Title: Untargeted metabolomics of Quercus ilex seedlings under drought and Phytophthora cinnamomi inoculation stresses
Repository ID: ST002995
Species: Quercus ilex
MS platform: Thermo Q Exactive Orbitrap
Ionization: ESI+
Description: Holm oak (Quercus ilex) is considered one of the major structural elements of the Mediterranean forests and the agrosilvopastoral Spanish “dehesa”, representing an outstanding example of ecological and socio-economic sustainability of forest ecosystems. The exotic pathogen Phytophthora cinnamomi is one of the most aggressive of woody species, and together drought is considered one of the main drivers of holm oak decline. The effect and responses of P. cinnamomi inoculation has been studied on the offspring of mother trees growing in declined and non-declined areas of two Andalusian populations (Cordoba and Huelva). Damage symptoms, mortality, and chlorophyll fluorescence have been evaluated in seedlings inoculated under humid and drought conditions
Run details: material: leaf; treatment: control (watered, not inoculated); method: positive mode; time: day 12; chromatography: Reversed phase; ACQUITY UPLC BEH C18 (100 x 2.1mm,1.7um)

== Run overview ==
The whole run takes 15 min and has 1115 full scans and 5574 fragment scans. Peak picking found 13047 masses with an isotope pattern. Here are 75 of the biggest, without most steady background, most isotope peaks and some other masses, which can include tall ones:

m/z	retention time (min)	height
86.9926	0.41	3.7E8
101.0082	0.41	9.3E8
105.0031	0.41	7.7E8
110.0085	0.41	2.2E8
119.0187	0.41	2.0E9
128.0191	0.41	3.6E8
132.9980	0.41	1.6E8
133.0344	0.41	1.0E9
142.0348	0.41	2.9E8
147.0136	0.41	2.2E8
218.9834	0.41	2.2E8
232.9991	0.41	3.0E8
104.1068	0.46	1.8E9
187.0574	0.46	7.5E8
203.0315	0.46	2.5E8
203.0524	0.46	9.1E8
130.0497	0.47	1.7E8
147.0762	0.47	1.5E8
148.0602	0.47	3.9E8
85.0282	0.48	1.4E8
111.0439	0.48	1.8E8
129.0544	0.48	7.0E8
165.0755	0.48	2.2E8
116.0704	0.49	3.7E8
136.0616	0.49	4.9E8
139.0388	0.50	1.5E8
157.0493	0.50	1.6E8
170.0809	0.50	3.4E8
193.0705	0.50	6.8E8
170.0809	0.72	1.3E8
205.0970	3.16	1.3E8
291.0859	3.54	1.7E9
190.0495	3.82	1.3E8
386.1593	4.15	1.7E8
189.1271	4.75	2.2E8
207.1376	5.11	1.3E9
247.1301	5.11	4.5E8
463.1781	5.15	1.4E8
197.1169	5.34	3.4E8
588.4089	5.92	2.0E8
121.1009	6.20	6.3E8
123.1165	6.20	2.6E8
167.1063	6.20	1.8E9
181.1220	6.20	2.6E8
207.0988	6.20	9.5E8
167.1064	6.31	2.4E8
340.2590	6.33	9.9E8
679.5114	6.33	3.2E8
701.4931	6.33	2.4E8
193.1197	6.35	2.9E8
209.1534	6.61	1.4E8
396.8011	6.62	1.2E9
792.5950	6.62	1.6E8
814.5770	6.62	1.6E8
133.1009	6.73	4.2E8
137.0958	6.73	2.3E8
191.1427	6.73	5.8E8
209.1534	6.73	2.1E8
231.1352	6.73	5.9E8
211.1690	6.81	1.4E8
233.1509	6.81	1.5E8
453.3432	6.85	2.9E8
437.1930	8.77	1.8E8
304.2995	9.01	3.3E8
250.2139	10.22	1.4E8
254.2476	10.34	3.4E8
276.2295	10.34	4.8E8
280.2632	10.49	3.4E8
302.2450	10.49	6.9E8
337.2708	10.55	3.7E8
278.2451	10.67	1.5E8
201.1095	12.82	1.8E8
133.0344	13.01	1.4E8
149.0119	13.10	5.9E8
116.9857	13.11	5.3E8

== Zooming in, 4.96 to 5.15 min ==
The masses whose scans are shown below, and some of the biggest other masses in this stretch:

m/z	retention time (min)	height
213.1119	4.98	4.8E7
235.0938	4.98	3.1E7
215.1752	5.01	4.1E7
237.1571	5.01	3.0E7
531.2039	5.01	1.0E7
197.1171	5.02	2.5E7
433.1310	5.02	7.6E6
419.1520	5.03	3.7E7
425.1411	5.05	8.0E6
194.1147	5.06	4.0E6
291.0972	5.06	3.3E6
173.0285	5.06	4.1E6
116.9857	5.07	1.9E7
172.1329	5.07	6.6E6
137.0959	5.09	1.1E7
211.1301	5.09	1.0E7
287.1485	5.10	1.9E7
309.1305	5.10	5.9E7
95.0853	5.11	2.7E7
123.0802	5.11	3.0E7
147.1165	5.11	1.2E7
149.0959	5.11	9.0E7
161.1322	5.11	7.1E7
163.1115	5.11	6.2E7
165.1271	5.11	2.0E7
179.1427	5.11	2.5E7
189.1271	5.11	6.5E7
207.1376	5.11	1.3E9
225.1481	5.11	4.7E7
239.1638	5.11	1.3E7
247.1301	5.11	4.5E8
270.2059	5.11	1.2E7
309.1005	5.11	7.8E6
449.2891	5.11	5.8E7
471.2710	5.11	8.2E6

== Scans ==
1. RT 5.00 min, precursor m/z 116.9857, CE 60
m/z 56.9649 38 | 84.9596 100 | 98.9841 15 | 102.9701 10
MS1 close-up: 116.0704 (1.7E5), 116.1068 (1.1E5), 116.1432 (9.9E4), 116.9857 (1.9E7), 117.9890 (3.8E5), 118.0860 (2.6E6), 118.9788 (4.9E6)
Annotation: Reads as inorganic or metal-containing ion. (p = 0.80)

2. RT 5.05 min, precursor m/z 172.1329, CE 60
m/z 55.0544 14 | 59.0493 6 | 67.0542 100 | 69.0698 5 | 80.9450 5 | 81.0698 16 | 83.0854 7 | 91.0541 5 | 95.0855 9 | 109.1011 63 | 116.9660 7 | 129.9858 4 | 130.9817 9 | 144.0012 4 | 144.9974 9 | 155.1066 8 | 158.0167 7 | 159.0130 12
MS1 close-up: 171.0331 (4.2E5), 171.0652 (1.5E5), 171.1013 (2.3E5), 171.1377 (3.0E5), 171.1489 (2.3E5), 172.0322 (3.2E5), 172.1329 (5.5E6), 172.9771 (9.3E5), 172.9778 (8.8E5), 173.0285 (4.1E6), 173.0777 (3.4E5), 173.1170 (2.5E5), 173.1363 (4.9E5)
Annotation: Ion formula C9H18NO2+; adduct and structure open. (p = 1.00).
Annotated peaks: 55.0544 = C4H7+; 59.0493 = C3H7O+; 67.0542 = C5H7+; 69.0698 = C5H9+; 81.0698 = C6H9+; 83.0854 = C6H11+; 91.0541 = C7H7+; 95.0855 = C7H11+; 109.1011 = C8H13+; 155.1066 = C9H15O2+

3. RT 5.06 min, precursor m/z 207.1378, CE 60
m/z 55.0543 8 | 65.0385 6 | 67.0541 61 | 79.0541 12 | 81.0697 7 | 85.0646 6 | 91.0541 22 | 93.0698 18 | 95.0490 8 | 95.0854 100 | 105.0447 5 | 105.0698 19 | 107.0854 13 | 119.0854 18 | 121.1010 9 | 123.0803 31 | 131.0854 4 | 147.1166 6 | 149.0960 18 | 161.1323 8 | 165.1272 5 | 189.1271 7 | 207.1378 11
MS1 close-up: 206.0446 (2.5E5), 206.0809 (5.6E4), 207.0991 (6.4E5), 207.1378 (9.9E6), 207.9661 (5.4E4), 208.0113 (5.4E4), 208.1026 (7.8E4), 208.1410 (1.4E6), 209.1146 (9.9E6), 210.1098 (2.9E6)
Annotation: Ion formula C13H19O2+; adduct and structure open. (p = 1.00).
Candidates for C13H18O2 [M+H]+, with the chance of each: 8% 4-Oxo-b-ionone, CC(=O)C=CC1=C(C)C(=O)CCC1(C)C; 5% 3,5,5-trimethyl-4-[(E)-3-oxobut-1-enyl]cyclohex-2-en-1-one, CC(=O)C=CC1C(C)=CC(=O)CC1(C)C; 87% none of these
Annotated peaks: 55.0543 = C4H7+; 65.0385 = C5H5+; 67.0541 = C5H7+; 79.0541 = C6H7+; 81.0697 = C6H9+; 85.0646 = C5H9O+; 91.0541 = C7H7+; 93.0698 = C7H9+; 95.0490 = C6H7O+; 95.0854 = C7H11+; 105.0698 = C8H9+; 107.0854 = C8H11+; 119.0854 = C9H11+; 121.1010 = C9H13+; 123.0803 = C8H11O+; 131.0854 = C10H11+; 147.1166 = C11H15+; 149.0960 = C10H13O+; 161.1323 = C12H17+; 165.1272 = C11H17O+; 189.1271 = C13H17O+; 207.1378 = precursor

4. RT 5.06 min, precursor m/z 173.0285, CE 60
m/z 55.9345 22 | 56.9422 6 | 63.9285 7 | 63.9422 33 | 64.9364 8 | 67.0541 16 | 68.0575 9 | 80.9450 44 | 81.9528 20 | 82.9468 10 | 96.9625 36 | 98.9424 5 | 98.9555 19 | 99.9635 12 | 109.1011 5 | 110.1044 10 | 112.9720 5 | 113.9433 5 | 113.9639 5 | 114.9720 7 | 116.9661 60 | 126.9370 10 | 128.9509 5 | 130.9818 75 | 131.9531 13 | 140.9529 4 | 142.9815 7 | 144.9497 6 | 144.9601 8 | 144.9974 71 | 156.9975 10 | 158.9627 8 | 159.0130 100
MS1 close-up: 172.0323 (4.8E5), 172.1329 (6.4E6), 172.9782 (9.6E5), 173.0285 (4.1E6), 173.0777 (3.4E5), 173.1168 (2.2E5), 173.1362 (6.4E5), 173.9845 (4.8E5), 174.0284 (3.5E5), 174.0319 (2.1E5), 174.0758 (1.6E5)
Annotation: Reads as inorganic or metal-containing ion. (p = 0.80)

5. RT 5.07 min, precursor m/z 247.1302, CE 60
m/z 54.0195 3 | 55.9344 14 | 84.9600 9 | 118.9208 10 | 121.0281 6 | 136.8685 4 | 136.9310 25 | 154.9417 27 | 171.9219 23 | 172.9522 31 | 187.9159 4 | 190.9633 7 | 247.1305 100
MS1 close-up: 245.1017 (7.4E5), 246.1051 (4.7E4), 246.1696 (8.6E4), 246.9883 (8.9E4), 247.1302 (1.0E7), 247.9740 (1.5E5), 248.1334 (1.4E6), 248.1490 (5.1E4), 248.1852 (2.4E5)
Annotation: Ion formula C13H20NaO3+; adduct and structure open. Another ion of the same compound would help confirm this. Much of the strong signal is not assigned to this ion.

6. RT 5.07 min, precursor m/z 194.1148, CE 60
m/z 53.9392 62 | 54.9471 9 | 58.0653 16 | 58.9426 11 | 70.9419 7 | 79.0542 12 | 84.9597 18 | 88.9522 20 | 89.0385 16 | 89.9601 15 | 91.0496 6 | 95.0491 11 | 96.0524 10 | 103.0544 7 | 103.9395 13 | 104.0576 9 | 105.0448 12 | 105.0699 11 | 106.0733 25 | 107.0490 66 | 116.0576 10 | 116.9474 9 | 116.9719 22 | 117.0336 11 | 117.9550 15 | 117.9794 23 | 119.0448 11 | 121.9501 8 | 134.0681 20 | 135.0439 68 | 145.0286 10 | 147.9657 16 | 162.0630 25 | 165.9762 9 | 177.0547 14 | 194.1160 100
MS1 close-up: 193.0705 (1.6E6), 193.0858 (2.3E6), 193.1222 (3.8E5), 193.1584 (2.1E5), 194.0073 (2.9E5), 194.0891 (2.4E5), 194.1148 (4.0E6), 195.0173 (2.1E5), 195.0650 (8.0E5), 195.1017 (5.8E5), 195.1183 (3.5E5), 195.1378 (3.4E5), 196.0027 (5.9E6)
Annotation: Ion formula C9H17NNaO2+; adduct and structure open. Another ion of the same compound would help confirm this. Much of the strong signal is not assigned to this ion.

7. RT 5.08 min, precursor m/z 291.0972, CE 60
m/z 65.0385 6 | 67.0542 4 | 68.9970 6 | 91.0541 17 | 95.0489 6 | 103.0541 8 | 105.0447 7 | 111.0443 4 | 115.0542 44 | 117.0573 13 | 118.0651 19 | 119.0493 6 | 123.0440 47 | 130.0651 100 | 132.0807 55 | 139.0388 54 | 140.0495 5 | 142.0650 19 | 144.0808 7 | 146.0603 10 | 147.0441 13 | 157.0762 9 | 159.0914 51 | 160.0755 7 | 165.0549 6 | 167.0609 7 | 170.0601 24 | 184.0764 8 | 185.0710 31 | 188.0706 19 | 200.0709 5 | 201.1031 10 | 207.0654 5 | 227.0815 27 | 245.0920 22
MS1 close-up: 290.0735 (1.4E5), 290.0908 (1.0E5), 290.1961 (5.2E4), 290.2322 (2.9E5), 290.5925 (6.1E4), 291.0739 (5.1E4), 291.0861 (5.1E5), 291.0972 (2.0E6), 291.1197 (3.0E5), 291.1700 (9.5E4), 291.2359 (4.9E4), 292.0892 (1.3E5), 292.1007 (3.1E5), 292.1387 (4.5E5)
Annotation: [M+H]+ of C14H14N2O5; probably Malonyltryptophan, O=C(O)CC(=O)NC(Cc1c[nH]c2ccccc12)C(=O)O or a near isomer. (p = 0.73). Likely class: Carboxylic acids and derivatives.
Candidates for C14H14N2O5 [M+H]+, with the chance of each: 24% Malonyltryptophan, O=C(O)CC(=O)NC(Cc1c[nH]c2ccccc12)C(=O)O; 76% none of these
Annotated peaks: 65.0385 = C5H5+; 67.0542 = C5H7+; 68.9970 = C3HO2+; 91.0541 = C7H7+; 95.0489 = C6H7O+; 103.0541 = C8H7+; 105.0447 = C6H5N2+; 111.0443 = C6H7O2+; 115.0542 = C9H7+; 118.0651 = C8H8N+; 119.0493 = C8H7O+; 123.0440 = C7H7O2+; 130.0651 = C9H8N+; 132.0807 = C9H10N+; 139.0388 = C7H7O3+; 140.0495 = C10H6N+; 142.0650 = C10H8N+; 144.0808 = C10H10N+; 146.0603 = C9H8NO+; 147.0441 = C9H7O2+; 157.0762 = C10H9N2+; 159.0914 = C10H11N2+; 160.0755 = C10H10NO+; 165.0549 = C9H9O3+; 167.0609 = C11H7N2+; 170.0601 = C11H8NO+; 184.0764 = C12H10NO+; 185.0710 = C11H9N2O+; 188.0706 = C11H10NO2+; 200.0709 = C12H10NO2+; 207.0654 = C11H11O4+; 227.0815 = C13H11N2O2+; 245.0920 = C13H13N2O3+

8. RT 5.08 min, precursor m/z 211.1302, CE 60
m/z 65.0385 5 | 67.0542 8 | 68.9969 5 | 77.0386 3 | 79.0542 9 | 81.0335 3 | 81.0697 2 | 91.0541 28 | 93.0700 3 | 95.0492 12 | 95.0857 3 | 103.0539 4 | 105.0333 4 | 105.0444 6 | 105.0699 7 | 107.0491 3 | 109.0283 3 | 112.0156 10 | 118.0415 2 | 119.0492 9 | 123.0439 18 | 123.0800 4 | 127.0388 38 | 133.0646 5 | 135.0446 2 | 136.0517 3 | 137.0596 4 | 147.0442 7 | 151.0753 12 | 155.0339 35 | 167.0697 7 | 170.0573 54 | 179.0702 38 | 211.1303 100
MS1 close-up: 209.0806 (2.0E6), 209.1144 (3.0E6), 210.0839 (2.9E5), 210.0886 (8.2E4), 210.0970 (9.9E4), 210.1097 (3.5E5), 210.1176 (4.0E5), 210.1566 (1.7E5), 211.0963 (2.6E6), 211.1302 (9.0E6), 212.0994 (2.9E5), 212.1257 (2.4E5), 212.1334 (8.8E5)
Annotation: Best ion formula, uncertain: C10H20NaO3+. This scan alone may not settle the call. Much of the strong signal is not assigned to this ion.

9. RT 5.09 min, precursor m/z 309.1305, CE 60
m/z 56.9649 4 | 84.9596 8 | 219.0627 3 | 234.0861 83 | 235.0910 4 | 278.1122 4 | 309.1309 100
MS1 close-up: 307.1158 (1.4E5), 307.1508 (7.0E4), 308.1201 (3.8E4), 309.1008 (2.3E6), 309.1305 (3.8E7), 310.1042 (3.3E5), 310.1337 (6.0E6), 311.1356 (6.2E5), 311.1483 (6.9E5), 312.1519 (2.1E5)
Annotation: Likely formula C14H22O6 ([M+Na]+, ion C14H22NaO6+). (p = 0.97).
Candidates for C14H22O6 [M+Na]+, with the chance of each: 48% COc1cc(CCCO)cc(OC)c1OC(CO)CO; 52% none of these
Annotated peaks: 219.0627 = C10H12NaO4+; 234.0861 = C11H15NaO4+•; 309.1309 = precursor

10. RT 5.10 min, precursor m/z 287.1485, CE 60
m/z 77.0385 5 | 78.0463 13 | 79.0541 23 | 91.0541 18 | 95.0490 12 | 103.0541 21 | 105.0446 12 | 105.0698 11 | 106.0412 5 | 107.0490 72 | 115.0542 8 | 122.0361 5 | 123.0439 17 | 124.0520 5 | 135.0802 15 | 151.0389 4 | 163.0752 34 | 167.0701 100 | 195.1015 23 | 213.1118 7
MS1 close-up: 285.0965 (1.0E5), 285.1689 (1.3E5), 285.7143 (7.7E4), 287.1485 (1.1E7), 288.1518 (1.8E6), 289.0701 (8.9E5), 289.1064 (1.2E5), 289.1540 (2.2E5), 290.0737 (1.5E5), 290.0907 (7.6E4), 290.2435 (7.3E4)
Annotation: Appears at about the same time as scan 9, and together they fit one molecule, C14H22O6, as [M+Na]+ there and [M+H]+ here. [M+H]+ of C14H22O6; a weak lead is COc1cc(CCCO)cc(OC)c1OC(CO)CO or something close to it. (p = 0.51).
Candidates for C14H22O6 [M+H]+, with the chance of each: 37% COc1cc(CCCO)cc(OC)c1OC(CO)CO; 63% none of these
Annotated peaks: 77.0385 = C6H5+; 78.0463 = C6H6+•; 79.0541 = C6H7+; 91.0541 = C7H7+; 95.0490 = C6H7O+; 103.0541 = C8H7+; 105.0698 = C8H9+; 107.0490 = C7H7O+; 115.0542 = C9H7+; 123.0439 = C7H7O2+; 135.0802 = C9H11O+; 151.0389 = C8H7O3+; 167.0701 = C9H11O3+; 195.1015 = C11H15O3+; 213.1118 = C11H17O4+

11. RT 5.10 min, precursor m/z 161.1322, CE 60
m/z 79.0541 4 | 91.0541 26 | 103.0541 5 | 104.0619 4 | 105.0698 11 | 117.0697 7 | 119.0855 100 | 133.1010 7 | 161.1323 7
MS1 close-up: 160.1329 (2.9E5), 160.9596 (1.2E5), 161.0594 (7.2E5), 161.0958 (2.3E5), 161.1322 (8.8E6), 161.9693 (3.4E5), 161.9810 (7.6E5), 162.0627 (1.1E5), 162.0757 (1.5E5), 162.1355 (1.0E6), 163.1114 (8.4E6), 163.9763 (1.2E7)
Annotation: Ion formula C12H17+; adduct and structure open. (p = 1.00).
Annotated peaks: 79.0541 = C6H7+; 91.0541 = C7H7+; 103.0541 = C8H7+; 105.0698 = C8H9+; 117.0697 = C9H9+; 119.0855 = C9H11+; 133.1010 = C10H13+; 161.1323 = precursor

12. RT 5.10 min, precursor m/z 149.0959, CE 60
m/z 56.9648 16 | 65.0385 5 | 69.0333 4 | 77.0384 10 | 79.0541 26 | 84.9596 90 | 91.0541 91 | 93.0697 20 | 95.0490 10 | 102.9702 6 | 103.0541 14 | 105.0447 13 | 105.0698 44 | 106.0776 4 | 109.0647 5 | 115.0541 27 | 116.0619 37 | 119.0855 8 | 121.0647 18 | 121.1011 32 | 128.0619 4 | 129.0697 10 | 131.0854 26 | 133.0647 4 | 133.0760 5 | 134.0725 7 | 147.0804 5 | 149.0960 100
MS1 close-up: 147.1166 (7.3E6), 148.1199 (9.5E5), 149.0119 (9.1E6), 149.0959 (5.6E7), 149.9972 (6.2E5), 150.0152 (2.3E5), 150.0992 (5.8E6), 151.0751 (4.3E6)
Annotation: Comes out with scan 3, whose fragments include this mass, so it may be a piece broken off in the ion source. Without that clue: Ion formula C10H13O+; adduct and structure open. (p = 0.98).
Annotated peaks: 65.0385 = C5H5+; 69.0333 = C4H5O+; 77.0384 = C6H5+; 79.0541 = C6H7+; 91.0541 = C7H7+; 93.0697 = C7H9+; 95.0490 = C6H7O+; 103.0541 = C8H7+; 105.0698 = C8H9+; 109.0647 = C7H9O+; 115.0541 = C9H7+; 116.0619 = C9H8+•; 119.0855 = C9H11+; 121.0647 = C8H9O+; 121.1011 = C9H13+; 131.0854 = C10H11+; 133.0647 = C9H9O+; 149.0960 = precursor

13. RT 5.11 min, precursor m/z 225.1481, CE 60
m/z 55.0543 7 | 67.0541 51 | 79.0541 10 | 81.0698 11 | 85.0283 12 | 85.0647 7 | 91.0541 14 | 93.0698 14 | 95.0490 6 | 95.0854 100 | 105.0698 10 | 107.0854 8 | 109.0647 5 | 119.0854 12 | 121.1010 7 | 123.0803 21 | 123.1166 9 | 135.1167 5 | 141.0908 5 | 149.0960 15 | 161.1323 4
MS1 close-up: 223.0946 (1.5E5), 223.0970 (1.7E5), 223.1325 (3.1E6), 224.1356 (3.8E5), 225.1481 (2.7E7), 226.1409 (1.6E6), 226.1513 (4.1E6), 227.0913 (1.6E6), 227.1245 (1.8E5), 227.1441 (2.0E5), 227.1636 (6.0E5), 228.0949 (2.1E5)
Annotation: Elutes with scan 5, and the two masses fit one molecule, C13H20O3, as [M+Na]+ there and [M+H]+ here. So this ion is probably C13H21O3+.
Annotated peaks: 55.0543 = C4H7+; 67.0541 = C5H7+; 79.0541 = C6H7+; 81.0698 = C6H9+; 85.0283 = C4H5O2+; 85.0647 = C5H9O+; 91.0541 = C7H7+; 93.0698 = C7H9+; 95.0490 = C6H7O+; 95.0854 = C7H11+; 105.0698 = C8H9+; 107.0854 = C8H11+; 109.0647 = C7H9O+; 119.0854 = C9H11+; 121.1010 = C9H13+; 123.0803 = C8H11O+; 123.1166 = C9H15+; 135.1167 = C10H15+; 141.0908 = C8H13O2+; 149.0960 = C10H13O+; 161.1323 = C12H17+

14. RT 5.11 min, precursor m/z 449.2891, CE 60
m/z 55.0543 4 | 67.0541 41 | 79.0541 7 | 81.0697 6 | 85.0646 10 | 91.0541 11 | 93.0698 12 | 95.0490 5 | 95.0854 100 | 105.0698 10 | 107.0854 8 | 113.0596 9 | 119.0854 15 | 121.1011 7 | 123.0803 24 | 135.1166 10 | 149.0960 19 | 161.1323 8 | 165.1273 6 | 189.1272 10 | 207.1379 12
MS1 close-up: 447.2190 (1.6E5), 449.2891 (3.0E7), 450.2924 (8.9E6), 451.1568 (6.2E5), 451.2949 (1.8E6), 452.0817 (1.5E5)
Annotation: Appears at about the same time as scan 13, and the two masses fit one molecule, C13H20O3, as [M+H]+ there and [2M+H]+ here. So this ion is probably C26H41O6+.
Annotated peaks: 55.0543 = C4H7+; 67.0541 = C5H7+; 79.0541 = C6H7+; 81.0697 = C6H9+; 85.0646 = C5H9O+; 91.0541 = C7H7+; 93.0698 = C7H9+; 95.0490 = C6H7O+; 95.0854 = C7H11+; 105.0698 = C8H9+; 107.0854 = C8H11+; 113.0596 = C6H9O2+; 119.0854 = C9H11+; 121.1011 = C9H13+; 123.0803 = C8H11O+; 135.1166 = C10H15+; 149.0960 = C10H13O+; 161.1323 = C12H17+; 165.1273 = C11H17O+; 189.1272 = C13H17O+; 207.1379 = C13H19O2+

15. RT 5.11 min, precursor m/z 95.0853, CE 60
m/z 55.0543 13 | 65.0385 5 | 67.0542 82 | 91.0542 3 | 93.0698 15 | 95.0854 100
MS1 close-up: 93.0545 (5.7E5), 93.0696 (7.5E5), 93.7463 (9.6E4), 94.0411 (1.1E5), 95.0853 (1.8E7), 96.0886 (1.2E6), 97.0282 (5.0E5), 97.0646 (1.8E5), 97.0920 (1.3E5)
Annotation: Elutes with scan 13, whose fragments include this mass, so it may be a piece formed before the scan. Without that clue: Ion formula C7H11+; adduct and structure open. (p = 1.00).
Annotated peaks: 55.0543 = C4H7+; 65.0385 = C5H5+; 67.0542 = C5H7+; 95.0854 = precursor

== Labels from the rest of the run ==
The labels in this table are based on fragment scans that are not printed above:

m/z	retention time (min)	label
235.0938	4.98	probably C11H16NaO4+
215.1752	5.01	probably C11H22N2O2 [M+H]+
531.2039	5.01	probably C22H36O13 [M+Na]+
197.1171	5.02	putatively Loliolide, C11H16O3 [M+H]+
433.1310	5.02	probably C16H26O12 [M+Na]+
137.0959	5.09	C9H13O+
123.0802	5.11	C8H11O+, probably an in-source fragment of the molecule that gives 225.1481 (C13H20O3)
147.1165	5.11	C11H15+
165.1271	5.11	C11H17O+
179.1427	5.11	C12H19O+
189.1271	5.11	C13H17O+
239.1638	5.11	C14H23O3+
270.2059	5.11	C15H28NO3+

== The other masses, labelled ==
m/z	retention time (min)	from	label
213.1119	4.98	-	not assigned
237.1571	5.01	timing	probably [M+Na]+ of the molecule that gives 215.1752 (C11H22N2O2)
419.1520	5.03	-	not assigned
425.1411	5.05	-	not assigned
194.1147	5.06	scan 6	probably C9H17NNaO2+ (the spectrum may be mixed)
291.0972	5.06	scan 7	likely Malonyltryptophan or an isomer, C14H14N2O5 [M+H]+
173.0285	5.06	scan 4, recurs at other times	probably an inorganic or metal-containing ion (perhaps background, or a peak's tail)
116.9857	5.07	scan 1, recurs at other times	probably an inorganic or metal-containing ion (perhaps background, or a peak's tail)
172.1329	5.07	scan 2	C9H18NO2+
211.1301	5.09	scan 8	tentatively C10H20NaO3+ (the spectrum may be mixed)
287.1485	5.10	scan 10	tentatively COc1cc(CCCO)cc(OC)c1OC(CO)CO or an isomer, C14H22O6 [M+H]+
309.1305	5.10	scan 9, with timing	probably [M+Na]+ of the molecule that gives 287.1485 (tentatively COc1cc(CCCO)cc(OC)c1OC(CO)CO or an isomer)
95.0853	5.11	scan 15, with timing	C7H11+, probably an in-source fragment of the molecule that gives 225.1481 (C13H20O3)
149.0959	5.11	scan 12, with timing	C10H13O+, probably an in-source fragment of the molecule that gives 225.1481 (C13H20O3)
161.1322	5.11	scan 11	C12H17+
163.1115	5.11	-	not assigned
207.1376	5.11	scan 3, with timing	probably [M+H-H2O]+ of the molecule that gives 225.1481 (C13H20O3)
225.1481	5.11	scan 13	probably C13H20O3 [M+H]+
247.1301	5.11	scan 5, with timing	probably [M+Na]+ of the molecule that gives 225.1481 (C13H20O3)
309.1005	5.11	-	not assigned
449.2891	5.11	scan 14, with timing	probably [2M+H]+ of the molecule that gives 225.1481 (C13H20O3)
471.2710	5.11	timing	probably [2M+Na]+ of the molecule that gives 225.1481 (C13H20O3)

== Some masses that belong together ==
- At 5.01 min, 2 masses probably come from one molecule, C11H22N2O2: 215.1752 [M+H]+ and 237.1571 [M+Na]+.
- At 5.10 min, 2 masses probably come from one molecule, tentatively COc1cc(CCCO)cc(OC)c1OC(CO)CO or an isomer (C14H22O6): 287.1485 [M+H]+ and 309.1305 [M+Na]+.
- At 5.11 min, 8 masses probably come from one molecule, C13H20O3: 225.1481 [M+H]+, 247.1301 [M+Na]+, 207.1376 [M+H-H2O]+, 449.2891 [2M+H]+, 471.2710 [2M+Na]+, 95.0853 fragment, 123.0802 fragment and 149.0959 fragment.